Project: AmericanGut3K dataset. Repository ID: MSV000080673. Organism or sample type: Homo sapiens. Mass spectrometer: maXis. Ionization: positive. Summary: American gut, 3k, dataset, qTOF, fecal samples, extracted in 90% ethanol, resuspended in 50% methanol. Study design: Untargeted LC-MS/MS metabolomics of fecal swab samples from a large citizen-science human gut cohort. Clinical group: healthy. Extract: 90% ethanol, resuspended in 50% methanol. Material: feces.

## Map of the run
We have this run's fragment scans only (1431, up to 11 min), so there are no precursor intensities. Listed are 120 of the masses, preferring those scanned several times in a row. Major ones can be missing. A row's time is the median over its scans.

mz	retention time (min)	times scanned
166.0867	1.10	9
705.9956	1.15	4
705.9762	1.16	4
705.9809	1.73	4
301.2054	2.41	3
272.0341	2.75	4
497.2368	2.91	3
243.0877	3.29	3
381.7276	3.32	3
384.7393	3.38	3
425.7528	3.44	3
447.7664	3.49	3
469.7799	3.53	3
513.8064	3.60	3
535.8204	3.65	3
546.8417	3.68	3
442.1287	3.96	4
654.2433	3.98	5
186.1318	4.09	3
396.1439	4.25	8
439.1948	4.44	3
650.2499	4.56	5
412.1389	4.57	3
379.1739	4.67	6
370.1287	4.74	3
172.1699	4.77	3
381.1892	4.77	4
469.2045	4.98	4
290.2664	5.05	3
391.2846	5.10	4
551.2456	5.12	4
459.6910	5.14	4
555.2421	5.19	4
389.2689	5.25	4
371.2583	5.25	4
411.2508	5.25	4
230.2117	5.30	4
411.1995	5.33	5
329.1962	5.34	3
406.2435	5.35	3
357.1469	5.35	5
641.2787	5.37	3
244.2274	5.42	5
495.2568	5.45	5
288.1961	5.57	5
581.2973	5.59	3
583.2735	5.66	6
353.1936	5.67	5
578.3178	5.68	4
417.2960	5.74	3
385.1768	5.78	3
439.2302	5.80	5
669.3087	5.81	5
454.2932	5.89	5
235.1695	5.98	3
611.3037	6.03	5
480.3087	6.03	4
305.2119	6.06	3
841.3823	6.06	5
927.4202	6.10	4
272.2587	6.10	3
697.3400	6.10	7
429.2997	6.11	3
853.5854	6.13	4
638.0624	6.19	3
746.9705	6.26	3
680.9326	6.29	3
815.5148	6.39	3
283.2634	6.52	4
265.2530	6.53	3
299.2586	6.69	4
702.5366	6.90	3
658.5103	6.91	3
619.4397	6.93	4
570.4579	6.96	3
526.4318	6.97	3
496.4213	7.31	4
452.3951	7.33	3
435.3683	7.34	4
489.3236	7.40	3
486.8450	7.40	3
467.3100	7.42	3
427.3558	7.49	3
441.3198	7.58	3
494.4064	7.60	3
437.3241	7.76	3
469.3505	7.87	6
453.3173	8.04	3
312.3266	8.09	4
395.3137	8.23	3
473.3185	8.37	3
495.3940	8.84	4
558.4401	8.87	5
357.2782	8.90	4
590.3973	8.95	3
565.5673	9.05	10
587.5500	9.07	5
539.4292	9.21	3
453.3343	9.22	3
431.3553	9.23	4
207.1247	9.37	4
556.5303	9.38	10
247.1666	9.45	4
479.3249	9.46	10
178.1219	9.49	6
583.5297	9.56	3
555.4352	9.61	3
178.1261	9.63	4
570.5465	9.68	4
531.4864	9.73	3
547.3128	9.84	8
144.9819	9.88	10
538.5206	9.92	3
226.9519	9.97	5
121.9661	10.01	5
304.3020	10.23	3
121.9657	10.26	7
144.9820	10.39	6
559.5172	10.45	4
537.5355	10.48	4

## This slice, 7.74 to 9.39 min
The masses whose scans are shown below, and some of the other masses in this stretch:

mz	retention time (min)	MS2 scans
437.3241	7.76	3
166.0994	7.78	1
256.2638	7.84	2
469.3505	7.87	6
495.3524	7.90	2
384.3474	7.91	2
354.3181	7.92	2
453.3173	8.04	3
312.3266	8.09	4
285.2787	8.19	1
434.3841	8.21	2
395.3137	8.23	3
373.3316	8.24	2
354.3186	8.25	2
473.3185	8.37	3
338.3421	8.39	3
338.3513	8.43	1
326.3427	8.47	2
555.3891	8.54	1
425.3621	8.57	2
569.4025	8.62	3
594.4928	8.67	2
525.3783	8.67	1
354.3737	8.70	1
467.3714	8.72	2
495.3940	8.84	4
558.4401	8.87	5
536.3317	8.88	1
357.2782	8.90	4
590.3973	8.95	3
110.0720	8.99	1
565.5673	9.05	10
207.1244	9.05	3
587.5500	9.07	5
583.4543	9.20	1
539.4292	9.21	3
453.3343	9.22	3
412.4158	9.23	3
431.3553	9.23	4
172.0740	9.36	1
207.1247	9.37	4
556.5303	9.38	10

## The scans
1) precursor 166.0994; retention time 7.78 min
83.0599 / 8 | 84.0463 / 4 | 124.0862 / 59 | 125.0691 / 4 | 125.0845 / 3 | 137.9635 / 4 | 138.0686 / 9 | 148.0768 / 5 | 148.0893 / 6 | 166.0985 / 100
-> Mass differences fit C2H4 to 138.0686. Formula: undetermined. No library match.

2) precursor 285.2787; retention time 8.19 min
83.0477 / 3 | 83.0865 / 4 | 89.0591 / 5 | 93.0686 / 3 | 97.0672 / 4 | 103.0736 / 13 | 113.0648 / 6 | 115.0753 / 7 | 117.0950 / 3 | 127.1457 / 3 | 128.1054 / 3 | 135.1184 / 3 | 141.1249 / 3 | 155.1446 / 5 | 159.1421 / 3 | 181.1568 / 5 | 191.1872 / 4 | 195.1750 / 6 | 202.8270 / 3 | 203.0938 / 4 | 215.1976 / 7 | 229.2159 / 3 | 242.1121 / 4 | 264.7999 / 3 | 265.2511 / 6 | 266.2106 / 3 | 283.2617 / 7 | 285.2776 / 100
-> C18H37O2+; most likely C18H36O2 as [M+H]+. No structure assigned.

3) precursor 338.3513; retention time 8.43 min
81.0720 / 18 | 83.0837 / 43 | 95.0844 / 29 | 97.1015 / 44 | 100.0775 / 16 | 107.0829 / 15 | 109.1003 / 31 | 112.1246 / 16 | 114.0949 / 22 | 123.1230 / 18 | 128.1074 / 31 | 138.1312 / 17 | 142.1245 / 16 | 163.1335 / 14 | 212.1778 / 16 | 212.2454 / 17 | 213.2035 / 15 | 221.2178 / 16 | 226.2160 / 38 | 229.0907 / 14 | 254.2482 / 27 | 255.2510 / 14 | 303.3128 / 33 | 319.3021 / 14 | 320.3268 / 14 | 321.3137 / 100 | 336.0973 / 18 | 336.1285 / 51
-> Mass differences fit H2O + NH3 to 303.3128. By mass alone: 128.1074 C7H14NO+, 109.1003 C8H13+, 97.1015 C7H13+. Formula: undetermined. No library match.

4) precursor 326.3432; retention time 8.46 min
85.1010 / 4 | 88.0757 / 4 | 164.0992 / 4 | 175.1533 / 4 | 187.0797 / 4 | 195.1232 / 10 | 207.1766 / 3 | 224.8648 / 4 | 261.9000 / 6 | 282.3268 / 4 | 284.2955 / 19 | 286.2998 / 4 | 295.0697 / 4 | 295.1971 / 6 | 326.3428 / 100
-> Best ion formula, uncertain: C21H44NO+. A better scan would help confirm this.

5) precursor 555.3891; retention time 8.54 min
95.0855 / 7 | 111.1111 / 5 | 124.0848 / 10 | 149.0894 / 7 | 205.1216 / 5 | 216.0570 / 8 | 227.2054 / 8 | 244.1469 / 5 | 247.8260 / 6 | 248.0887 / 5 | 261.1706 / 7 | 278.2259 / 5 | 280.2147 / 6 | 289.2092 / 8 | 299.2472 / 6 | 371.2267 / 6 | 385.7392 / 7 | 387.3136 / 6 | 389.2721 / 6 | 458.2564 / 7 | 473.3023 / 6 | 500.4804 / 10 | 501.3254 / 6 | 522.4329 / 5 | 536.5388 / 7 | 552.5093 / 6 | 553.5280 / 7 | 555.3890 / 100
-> Best ion formula, uncertain: C29H56NaO8+. This ion alone may not settle the call.

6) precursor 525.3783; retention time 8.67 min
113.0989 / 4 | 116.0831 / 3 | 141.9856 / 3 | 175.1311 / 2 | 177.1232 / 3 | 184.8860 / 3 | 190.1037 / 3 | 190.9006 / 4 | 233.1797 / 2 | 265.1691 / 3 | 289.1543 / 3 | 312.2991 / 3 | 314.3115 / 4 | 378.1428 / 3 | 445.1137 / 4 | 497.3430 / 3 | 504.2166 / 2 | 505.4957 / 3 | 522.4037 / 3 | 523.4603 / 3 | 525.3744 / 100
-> Best ion formula, uncertain: C28H54NaO7+. This ion alone may not settle the call.

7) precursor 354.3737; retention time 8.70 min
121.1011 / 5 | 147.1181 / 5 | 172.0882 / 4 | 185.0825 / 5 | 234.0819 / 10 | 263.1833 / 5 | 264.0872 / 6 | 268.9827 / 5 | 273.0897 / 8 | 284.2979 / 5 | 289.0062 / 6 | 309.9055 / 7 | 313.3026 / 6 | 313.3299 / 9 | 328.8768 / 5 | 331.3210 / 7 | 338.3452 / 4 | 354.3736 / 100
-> Best ion formula, uncertain: C23H48NO+. A better scan would help confirm this.

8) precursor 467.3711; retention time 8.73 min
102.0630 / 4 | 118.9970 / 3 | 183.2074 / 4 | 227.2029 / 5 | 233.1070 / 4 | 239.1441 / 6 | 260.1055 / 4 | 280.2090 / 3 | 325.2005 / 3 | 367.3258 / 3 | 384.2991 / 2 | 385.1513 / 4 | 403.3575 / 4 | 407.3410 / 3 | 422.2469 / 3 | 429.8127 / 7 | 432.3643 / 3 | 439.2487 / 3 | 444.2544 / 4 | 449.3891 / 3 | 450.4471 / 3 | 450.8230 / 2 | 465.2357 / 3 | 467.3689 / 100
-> Best ion formula, uncertain: C26H52NaO5+. This ion alone may not settle the call.

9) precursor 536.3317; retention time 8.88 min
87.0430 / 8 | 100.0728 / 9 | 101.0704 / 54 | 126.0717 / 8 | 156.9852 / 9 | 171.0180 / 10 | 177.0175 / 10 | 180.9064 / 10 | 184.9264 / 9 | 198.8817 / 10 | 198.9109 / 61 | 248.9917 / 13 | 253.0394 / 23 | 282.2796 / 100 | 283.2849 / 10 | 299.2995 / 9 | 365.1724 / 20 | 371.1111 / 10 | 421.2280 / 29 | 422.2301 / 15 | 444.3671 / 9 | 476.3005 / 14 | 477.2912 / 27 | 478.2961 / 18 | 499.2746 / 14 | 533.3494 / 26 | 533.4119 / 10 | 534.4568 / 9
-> By mass alone: 101.0704 C4H9N2O+, 87.0430 C4H7O2+. Formula: undetermined. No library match.

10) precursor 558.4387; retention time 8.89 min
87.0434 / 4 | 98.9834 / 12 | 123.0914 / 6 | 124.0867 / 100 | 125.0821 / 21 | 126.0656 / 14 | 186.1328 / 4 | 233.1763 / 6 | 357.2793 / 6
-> By mass alone: 126.0656 C5H8N3O+, 123.0914 C7H11N2+. Formula: undetermined. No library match.

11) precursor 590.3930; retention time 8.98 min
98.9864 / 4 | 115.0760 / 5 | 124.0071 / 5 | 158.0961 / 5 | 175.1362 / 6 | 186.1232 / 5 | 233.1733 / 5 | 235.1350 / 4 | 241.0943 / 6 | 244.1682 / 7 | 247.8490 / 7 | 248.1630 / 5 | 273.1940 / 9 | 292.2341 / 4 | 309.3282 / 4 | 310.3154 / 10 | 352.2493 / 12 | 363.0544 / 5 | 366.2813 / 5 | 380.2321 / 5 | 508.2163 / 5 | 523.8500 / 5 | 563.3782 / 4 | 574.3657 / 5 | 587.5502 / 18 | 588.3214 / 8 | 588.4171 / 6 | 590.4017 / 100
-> By mass alone: 158.0961 C11H12N+, 115.0760 C6H11O2+. Formula: undetermined. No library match.

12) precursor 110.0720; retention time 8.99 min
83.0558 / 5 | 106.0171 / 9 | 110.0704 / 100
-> Best ion formula, uncertain: C5H8N3+. A better scan would help confirm this.

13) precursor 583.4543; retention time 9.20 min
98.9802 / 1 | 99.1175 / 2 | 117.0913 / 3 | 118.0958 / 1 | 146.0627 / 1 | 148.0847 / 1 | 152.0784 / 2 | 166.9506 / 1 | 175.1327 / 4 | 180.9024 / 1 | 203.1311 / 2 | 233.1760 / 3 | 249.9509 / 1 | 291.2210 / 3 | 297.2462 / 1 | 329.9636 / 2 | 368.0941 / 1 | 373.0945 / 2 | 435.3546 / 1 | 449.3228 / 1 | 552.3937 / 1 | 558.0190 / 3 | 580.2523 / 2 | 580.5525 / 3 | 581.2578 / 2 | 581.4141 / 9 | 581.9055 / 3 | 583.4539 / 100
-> By mass alone: 117.0913 C6H13O2+, 99.1175 C7H15+. Formula: undetermined. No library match.

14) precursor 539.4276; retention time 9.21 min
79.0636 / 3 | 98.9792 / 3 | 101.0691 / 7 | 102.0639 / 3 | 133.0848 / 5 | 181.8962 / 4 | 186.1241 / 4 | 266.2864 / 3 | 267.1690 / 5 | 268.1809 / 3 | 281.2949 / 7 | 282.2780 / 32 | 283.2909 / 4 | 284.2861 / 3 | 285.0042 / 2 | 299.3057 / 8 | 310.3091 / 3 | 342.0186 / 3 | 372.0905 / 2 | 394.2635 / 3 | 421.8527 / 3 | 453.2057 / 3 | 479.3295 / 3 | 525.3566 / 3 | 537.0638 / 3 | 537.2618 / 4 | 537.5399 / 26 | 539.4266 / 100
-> Best ion formula, uncertain: C30H60NaO6+. This ion alone may not settle the call.

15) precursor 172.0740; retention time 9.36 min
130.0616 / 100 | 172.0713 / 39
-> Best ion formula, uncertain: C9H11NNaO+. A better scan would help confirm this.
Peaks:
  130.0616 = C7H9NNa+ (loss of C2H2O)
  172.0713 = C9H11NNaO+ (precursor)

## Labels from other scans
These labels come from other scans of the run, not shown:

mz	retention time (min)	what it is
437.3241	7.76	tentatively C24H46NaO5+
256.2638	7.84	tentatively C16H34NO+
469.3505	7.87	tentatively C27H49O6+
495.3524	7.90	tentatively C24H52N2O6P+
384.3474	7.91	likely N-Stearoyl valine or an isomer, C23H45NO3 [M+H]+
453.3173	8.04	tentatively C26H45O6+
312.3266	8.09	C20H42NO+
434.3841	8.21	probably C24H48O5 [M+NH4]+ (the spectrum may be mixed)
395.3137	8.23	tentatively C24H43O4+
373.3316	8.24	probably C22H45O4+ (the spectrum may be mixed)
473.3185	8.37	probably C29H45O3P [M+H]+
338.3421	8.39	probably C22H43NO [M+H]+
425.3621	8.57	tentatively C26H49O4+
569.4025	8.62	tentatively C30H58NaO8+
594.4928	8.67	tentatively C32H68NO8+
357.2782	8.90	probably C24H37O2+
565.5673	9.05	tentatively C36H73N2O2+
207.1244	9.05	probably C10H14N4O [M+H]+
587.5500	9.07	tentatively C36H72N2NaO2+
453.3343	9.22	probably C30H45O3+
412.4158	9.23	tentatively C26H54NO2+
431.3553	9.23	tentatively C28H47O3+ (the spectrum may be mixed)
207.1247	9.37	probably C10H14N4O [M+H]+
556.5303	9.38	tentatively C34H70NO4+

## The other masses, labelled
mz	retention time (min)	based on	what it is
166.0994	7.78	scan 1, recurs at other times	unknown (perhaps background, or a peak's tail)
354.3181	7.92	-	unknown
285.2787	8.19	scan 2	probably C18H36O2 [M+H]+
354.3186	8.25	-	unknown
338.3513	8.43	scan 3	unknown
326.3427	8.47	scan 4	tentatively C21H44NO+
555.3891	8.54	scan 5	tentatively C29H56NaO8+
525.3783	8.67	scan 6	tentatively C28H54NaO7+
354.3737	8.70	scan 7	tentatively C23H48NO+
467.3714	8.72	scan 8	tentatively C26H52NaO5+
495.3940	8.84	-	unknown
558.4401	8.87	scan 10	unknown
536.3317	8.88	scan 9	unknown
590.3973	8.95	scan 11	unknown
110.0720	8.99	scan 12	tentatively C5H8N3+
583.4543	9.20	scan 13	unknown
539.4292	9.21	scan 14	tentatively C30H60NaO6+
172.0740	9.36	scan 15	tentatively C9H11NNaO+